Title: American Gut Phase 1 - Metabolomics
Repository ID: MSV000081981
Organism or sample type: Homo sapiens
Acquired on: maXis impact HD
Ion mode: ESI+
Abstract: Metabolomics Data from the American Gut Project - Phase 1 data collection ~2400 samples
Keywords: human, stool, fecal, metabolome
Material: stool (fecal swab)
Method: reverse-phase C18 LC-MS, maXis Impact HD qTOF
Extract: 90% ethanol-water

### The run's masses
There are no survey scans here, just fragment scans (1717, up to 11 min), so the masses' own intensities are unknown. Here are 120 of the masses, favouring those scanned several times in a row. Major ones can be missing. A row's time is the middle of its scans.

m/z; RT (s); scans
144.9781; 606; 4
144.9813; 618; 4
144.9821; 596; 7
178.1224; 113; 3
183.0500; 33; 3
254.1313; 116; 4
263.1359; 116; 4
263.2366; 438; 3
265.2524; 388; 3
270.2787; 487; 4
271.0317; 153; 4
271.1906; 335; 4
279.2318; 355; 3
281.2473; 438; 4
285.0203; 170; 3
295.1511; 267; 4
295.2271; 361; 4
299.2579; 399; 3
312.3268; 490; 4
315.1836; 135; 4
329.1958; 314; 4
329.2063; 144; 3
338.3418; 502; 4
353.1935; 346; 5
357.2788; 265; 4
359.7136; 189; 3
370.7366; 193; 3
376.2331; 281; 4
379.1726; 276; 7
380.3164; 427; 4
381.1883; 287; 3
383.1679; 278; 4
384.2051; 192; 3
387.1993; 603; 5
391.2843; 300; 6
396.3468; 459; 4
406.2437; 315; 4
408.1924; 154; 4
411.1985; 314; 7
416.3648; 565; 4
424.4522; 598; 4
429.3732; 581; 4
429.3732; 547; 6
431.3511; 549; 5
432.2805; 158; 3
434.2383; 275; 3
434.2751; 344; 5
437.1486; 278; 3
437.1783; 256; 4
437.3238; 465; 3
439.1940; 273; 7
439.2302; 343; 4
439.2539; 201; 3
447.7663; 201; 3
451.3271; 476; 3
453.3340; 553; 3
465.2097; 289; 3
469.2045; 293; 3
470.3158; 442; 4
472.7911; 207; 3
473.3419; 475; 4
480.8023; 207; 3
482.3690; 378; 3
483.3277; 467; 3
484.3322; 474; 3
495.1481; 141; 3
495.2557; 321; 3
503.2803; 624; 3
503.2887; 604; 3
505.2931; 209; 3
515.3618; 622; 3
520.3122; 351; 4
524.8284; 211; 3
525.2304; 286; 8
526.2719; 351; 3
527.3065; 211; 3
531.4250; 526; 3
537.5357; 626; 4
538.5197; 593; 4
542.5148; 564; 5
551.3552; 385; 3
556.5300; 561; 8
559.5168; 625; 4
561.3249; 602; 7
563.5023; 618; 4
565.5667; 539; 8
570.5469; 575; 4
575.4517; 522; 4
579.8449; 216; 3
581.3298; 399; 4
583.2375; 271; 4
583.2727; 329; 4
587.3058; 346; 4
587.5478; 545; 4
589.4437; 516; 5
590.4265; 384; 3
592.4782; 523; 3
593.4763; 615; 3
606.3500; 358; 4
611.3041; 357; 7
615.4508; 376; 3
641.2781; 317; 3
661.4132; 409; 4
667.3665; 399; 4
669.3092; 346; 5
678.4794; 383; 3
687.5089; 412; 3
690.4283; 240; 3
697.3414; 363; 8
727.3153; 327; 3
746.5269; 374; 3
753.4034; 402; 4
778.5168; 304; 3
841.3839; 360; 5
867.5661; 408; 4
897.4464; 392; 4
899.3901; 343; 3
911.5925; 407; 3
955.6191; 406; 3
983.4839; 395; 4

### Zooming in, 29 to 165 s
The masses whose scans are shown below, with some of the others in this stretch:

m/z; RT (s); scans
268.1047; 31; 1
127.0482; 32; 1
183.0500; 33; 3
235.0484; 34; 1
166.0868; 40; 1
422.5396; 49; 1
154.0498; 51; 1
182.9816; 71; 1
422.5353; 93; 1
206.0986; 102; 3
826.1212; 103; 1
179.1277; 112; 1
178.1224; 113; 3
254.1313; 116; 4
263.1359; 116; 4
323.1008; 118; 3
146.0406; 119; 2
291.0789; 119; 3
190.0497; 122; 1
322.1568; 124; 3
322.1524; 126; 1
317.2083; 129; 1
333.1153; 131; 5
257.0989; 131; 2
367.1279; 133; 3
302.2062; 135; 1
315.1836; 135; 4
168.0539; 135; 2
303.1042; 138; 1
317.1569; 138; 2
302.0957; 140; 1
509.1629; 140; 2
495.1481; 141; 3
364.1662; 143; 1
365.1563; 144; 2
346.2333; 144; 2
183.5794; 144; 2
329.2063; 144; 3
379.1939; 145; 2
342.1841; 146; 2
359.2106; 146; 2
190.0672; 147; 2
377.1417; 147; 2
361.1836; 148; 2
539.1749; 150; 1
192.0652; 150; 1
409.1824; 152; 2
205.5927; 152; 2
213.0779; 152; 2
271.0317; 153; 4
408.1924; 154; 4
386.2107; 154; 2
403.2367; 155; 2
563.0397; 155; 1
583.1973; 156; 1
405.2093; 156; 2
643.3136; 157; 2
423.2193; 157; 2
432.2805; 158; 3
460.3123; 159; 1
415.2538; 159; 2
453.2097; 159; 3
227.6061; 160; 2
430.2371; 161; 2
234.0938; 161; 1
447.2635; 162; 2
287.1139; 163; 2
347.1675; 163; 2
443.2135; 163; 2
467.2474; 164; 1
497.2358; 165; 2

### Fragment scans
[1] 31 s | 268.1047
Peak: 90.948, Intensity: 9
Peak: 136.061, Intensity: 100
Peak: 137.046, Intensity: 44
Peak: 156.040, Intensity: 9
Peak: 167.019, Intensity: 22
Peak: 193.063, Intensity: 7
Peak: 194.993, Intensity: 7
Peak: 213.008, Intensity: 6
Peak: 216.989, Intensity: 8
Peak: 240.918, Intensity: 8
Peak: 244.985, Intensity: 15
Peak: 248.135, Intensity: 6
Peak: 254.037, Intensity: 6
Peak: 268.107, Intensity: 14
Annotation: [M+H]+ of C10H13N5O4; a weak lead is Adenosine, Nc1ncnc2c1ncn2C1OC(CO)C(O)C1O or something close to it. Likely class: Purine nucleosides. A better scan would help confirm this.
Ranked candidates for C10H13N5O4 [M+H]+: Adenosine, Nc1ncnc2c1ncn2C1OC(CO)C(O)C1O 31% | 2-(6-aminopurin-9-yl)-5-methoxyoxolane-3,4-diol, COC1OC(n2cnc3c(N)ncnc32)C(O)C1O 12% | 2-(6-aminopurin-9-yl)-2-(hydroxymethyl)oxolane-3,4-diol, Nc1ncnc2c1ncn2C1(CO)OCC(O)C1O 3% | 2-(6-aminopurin-9-yl)oxane-3,4,5-triol, Nc1ncnc2c1ncn2C1OCC(O)C(O)C1O 3% | not listed 51%

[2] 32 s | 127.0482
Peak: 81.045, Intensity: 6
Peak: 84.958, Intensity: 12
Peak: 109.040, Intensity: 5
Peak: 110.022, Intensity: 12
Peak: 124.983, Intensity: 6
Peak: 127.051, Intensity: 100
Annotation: Reads as inorganic or metal-containing ion. A better scan would help confirm this.

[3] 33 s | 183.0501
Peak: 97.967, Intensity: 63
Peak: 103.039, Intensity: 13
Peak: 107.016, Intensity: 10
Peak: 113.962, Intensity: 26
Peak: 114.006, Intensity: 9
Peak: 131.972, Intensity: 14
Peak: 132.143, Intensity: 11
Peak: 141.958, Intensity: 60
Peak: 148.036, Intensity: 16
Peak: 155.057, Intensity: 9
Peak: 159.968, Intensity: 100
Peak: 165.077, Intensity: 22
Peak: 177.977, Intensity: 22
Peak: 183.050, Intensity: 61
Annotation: Reads as inorganic or metal-containing ion.

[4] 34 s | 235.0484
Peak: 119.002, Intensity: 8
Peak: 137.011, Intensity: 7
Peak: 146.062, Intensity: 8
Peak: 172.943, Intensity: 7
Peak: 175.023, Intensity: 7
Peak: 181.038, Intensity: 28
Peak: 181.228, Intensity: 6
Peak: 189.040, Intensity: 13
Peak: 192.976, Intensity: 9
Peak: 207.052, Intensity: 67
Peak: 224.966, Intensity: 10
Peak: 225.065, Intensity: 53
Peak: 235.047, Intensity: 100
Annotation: Reads as metal adduct ion.

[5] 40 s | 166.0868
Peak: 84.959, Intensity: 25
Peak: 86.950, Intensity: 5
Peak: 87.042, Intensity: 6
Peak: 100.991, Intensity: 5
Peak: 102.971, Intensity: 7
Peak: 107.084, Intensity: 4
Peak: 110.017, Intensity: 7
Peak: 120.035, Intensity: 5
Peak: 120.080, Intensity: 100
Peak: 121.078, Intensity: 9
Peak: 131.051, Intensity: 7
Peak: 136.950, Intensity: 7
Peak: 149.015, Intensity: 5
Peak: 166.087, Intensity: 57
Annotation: Likely Phenylalanine, NC(Cc1ccccc1)C(=O)O (C9H11NO2, [M+H]+). Likely class: Carboxylic acids and derivatives. A better scan would help confirm this.
Ranked candidates for C9H11NO2 [M+H]+: Phenylalanine, NC(Cc1ccccc1)C(=O)O 87% | not listed 13%

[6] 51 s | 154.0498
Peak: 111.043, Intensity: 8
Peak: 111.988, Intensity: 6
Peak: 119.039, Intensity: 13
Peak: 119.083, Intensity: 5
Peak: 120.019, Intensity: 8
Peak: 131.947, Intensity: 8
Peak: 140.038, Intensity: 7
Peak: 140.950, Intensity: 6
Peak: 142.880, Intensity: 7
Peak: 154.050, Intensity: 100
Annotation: Ion formula probably C7H8NO3+.

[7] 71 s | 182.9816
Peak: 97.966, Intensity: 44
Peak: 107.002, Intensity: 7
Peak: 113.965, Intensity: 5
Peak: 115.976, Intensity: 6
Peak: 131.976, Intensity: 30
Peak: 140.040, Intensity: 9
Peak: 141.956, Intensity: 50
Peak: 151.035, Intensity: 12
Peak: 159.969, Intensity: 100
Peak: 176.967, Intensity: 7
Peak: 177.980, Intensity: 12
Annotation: Reads as inorganic or metal-containing ion.

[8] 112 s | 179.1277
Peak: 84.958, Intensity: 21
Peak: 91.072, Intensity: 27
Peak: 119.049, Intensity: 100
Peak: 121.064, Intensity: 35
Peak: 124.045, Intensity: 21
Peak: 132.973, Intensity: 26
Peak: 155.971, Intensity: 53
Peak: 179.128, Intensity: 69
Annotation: Ion formula probably C8H19O4+.

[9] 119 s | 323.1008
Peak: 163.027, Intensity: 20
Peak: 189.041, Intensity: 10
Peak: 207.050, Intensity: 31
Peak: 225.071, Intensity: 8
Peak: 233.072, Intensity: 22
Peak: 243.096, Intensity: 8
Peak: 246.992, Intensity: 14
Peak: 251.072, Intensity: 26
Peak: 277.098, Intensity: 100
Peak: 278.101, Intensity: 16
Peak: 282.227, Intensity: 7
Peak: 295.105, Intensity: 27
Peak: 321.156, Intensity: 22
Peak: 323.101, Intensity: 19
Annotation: Ion formula probably C11H20N2O7P+. A better scan would help confirm this.

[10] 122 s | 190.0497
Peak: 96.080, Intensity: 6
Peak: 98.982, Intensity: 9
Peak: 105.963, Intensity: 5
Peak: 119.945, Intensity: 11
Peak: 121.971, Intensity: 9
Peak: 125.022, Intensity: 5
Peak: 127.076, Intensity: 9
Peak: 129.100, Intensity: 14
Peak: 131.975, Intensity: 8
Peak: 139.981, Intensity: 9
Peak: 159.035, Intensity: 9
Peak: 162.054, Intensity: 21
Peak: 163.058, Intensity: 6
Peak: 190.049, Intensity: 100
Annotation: Ion C10H8NO3+, likely [M+H]+ of C10H7NO3; structure open.

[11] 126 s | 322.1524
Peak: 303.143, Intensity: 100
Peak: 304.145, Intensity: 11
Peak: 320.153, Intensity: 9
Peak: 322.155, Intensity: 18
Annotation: Ion formula probably C19H20N3O2+.

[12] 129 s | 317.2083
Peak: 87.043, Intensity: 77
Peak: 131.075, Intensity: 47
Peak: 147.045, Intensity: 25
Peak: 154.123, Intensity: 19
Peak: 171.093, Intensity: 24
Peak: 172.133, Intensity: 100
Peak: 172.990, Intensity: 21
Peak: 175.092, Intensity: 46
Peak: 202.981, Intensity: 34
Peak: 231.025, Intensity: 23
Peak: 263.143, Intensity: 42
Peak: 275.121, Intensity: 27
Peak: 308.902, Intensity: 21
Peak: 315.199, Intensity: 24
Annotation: By mass alone: 154.123 C9H16NO+, 87.043 C4H7O2+.

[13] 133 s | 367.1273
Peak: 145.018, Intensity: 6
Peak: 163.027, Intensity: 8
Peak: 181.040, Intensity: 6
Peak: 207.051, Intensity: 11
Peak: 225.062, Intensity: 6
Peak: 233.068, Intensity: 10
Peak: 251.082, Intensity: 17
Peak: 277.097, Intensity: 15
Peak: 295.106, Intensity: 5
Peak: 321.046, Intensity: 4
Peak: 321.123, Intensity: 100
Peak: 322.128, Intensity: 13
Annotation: Ion formula probably C20H19N2O5+. A better scan would help confirm this.

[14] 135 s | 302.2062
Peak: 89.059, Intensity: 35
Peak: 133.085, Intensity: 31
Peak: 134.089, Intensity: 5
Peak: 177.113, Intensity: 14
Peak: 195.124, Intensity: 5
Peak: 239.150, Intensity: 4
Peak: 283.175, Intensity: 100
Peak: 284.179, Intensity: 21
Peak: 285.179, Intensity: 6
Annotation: Likely magnesium adduct ion: MgC16H31O2Na+.

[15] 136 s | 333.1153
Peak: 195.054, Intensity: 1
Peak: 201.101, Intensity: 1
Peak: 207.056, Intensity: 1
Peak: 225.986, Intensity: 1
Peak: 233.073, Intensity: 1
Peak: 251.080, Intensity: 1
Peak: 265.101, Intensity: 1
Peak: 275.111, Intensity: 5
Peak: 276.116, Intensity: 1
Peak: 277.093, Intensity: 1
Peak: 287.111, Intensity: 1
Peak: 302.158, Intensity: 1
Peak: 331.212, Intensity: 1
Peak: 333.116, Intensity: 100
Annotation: Ion formula probably C12H22NaO9+. A better scan would help confirm this.

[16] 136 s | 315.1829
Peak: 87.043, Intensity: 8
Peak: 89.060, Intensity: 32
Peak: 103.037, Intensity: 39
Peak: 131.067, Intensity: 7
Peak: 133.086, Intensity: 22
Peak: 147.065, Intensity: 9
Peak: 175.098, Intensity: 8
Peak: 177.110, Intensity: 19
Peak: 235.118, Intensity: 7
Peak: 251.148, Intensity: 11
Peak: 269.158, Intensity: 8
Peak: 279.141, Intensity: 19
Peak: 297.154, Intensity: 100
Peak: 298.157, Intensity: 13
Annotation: Likely magnesium adduct ion: MgC15H31O3S+.

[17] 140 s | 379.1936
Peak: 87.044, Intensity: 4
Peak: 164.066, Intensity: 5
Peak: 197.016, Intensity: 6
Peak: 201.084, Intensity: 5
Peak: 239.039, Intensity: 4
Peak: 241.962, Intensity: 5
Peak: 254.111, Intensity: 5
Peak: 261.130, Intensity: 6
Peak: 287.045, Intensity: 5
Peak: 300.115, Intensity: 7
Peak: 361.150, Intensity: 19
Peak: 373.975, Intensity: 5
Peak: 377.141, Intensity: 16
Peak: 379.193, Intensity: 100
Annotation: Ion formula probably C15H32NaO9+. Another ion of the same compound would help confirm this.

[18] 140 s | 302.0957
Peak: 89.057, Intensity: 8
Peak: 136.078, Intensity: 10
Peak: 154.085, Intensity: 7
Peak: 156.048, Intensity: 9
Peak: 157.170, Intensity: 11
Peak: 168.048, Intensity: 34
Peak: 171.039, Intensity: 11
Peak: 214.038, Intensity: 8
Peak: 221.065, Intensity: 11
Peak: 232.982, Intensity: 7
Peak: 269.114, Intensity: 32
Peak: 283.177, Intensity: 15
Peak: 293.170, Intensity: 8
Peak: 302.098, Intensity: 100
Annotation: By mass alone: 171.039 C6H7N2O4+.

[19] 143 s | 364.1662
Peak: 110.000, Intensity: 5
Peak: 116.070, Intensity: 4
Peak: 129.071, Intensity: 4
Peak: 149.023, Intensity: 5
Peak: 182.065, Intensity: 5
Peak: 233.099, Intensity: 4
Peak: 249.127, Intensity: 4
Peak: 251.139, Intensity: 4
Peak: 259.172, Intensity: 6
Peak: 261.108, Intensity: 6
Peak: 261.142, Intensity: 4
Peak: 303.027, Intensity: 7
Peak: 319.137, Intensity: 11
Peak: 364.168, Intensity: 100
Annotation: Ion formula probably C21H22N3O3+. A better scan would help confirm this.

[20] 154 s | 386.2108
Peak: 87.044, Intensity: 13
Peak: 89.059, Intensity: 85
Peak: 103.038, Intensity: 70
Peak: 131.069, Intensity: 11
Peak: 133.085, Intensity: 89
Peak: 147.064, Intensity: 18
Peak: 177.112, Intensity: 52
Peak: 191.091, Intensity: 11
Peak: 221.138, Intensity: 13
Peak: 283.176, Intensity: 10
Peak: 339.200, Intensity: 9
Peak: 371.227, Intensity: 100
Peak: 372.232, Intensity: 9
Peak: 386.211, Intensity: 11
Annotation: Likely magnesium adduct ion: MgC13H34N2O9+.

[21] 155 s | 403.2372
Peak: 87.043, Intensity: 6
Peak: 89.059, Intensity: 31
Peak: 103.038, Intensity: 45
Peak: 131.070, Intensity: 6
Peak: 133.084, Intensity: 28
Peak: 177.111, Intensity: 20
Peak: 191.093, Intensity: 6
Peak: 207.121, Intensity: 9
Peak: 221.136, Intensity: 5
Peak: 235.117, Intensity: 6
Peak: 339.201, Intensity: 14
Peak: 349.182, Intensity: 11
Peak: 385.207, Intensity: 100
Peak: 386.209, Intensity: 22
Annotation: Likely magnesium adduct ion: MgC14H36N4O6Na+.

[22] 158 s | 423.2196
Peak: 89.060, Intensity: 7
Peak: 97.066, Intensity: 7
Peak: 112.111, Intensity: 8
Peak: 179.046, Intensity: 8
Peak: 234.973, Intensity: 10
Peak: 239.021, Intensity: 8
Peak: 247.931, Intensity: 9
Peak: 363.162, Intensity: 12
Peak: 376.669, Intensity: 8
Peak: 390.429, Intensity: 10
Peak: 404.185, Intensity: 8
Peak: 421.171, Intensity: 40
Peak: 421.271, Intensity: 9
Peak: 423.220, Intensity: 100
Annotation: By mass alone: 89.060 C4H9O2+. Often a marker: 89.060 (polyethylene glycol unit); isomers are possible.

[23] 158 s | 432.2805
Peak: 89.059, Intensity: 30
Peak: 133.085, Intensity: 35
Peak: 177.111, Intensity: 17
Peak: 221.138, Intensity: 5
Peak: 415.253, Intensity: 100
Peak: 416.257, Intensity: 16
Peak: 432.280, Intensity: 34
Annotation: Likely Nonaethylene glycol, OCCOCCOCCOCCOCCOCCOCCOCCOCCO (C18H38O10, [M+NH4]+). Likely class: Organooxygen compounds.
Ranked candidates for C18H38O10 [M+NH4]+: Nonaethylene glycol, OCCOCCOCCOCCOCCOCCOCCOCCOCCO 87% | not listed 13%

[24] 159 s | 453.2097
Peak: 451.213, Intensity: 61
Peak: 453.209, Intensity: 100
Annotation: Elutes with scan 23, and the two masses fit one molecule, C18H38O10, as [M+NH4]+ there and [M+K]+ here. The ion is then C18H38KO10+.

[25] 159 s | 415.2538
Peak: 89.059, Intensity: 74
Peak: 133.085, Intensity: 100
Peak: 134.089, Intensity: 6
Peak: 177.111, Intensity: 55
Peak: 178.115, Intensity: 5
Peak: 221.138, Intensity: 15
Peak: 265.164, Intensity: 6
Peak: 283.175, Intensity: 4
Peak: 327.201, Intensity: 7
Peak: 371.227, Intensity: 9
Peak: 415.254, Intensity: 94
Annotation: Appears at about the same time as scan 23, and together they fit one molecule, C18H38O10, as [M+NH4]+ there and [M+H]+ here. Nonaethylene glycol, C18H38O10, [M+H]+, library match (level 2). SMILES OCCOCCOCCOCCOCCOCCOCCOCCOCCO Isomers are not excluded.

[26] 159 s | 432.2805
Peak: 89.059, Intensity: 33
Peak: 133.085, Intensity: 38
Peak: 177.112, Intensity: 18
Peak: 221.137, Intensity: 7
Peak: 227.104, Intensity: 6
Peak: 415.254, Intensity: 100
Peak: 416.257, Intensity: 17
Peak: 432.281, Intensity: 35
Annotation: Likely Nonaethylene glycol, OCCOCCOCCOCCOCCOCCOCCOCCOCCO (C18H38O10, [M+NH4]+). Likely class: Organooxygen compounds.
Ranked candidates for C18H38O10 [M+NH4]+: Nonaethylene glycol, OCCOCCOCCOCCOCCOCCOCCOCCOCCO 87% | not listed 13%

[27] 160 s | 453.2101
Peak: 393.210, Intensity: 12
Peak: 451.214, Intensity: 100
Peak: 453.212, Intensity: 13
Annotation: Appears at about the same time as scan 23, and together they fit one molecule, C18H38O10, as [M+NH4]+ there and [M+K]+ here. So this ion is probably C18H38KO10+.

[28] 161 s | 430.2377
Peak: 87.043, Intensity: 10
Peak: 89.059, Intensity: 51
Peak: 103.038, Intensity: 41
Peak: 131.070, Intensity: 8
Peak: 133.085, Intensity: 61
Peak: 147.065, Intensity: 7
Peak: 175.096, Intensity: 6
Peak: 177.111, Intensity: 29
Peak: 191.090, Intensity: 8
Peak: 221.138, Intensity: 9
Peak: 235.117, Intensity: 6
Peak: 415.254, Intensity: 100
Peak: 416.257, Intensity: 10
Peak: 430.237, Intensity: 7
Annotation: By mass alone: 133.085 C6H13O3+, 131.070 C6H11O3+, 103.038 C4H7O3+, 89.059 C4H9O2+, 87.043 C4H7O2+. Often a marker: 133.085 (polyethylene glycol unit), 89.059 (polyethylene glycol unit); isomers are possible.

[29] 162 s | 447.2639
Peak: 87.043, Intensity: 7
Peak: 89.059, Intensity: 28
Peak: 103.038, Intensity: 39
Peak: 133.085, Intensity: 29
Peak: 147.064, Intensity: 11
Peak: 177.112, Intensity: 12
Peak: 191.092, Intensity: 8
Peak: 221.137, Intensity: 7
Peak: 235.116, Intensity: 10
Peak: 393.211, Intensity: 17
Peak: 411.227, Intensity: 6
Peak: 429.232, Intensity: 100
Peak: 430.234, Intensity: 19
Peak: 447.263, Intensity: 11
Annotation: By mass alone: 133.085 C6H13O3+, 89.059 C4H9O2+. Often a marker: 133.085 (polyethylene glycol unit), 89.059 (polyethylene glycol unit); isomers are possible.

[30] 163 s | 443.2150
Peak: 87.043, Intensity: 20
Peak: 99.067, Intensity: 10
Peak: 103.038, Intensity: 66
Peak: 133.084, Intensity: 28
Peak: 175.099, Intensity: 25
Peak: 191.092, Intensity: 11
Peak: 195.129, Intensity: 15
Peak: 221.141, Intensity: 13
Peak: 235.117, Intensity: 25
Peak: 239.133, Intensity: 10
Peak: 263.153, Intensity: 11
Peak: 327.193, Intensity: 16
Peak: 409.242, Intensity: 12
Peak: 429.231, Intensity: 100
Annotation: By mass alone: 103.038 C4H7O3+.

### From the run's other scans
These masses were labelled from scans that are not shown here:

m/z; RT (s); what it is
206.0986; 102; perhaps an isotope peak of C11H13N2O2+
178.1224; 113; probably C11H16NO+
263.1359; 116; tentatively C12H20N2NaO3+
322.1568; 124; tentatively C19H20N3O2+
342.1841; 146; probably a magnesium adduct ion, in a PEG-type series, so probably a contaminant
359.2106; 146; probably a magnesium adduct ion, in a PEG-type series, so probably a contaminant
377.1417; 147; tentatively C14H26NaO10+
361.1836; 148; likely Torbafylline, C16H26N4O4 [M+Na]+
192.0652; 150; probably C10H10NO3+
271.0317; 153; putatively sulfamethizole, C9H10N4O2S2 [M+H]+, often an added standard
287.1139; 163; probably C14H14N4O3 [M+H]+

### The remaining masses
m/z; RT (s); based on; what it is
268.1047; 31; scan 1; tentatively Adenosine or an isomer, C10H13N5O4 [M+H]+
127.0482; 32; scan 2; probably an inorganic or metal-containing ion
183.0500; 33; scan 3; probably an inorganic or metal-containing ion
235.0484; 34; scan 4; probably a metal adduct ion
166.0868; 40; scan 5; likely Phenylalanine, C9H11NO2 [M+H]+
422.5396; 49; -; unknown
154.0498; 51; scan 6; tentatively C7H8NO3+
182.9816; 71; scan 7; probably an inorganic or metal-containing ion
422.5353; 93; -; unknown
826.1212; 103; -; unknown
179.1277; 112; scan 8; tentatively C8H19O4+
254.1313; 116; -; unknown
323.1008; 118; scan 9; tentatively C11H20N2O7P+
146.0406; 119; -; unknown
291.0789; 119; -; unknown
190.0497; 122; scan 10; probably C10H7NO3 [M+H]+
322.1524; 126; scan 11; tentatively C19H20N3O2+
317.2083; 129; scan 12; unknown
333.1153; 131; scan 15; tentatively C12H22NaO9+
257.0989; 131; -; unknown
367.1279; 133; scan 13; tentatively C20H19N2O5+
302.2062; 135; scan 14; probably a magnesium adduct ion
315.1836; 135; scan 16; probably a magnesium adduct ion, in a PEG-type series, so probably a contaminant
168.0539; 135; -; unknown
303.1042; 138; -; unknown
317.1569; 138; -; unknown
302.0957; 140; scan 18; unknown
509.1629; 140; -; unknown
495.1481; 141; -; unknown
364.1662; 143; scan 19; tentatively C21H22N3O3+
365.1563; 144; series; probably an ethoxylated polymer, in a series with steps of C2H4O
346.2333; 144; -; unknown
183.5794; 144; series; probably an ethoxylated polymer, in a series with steps of C2H4O
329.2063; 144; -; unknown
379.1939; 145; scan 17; tentatively C15H32NaO9+
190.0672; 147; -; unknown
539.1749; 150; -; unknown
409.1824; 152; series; probably an ethoxylated polymer, in a series with steps of C2H4O
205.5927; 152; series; probably an ethoxylated polymer, in a series with steps of C2H4O
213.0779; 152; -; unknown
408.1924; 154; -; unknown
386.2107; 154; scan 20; probably a magnesium adduct ion, in a PEG-type series, so probably a contaminant
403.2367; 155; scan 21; probably a magnesium adduct ion, in a PEG-type series, so probably a contaminant
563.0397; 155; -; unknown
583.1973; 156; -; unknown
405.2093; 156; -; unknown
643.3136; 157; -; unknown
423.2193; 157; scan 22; unknown
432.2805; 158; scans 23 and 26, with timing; probably [M+NH4]+ of the molecule that gives 415.2538 (putatively Nonaethylene glycol), usually a lab contaminant
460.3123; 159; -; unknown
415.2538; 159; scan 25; putatively Nonaethylene glycol, C18H38O10 [M+H]+, usually a lab contaminant
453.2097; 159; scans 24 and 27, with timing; probably [M+K]+ of the molecule that gives 415.2538 (putatively Nonaethylene glycol), usually a lab contaminant
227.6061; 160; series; probably an ethoxylated polymer, in a series with steps of C2H4O
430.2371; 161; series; probably an ethoxylated polymer, in a series with steps of C2H4O
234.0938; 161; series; probably an ethoxylated polymer, in a series with steps of C2H4O
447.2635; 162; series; probably an ethoxylated polymer, in a series with steps of C2H4O
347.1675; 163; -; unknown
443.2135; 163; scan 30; unknown
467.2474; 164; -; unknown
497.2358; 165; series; probably an ethoxylated polymer, in a series with steps of C2H4O

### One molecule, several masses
- At 159 s, 3 masses probably come from one molecule, putatively Nonaethylene glycol (C18H38O10), usually a lab contaminant: 415.2538 [M+H]+, 432.2805 [M+NH4]+ and 453.2097 [M+K]+.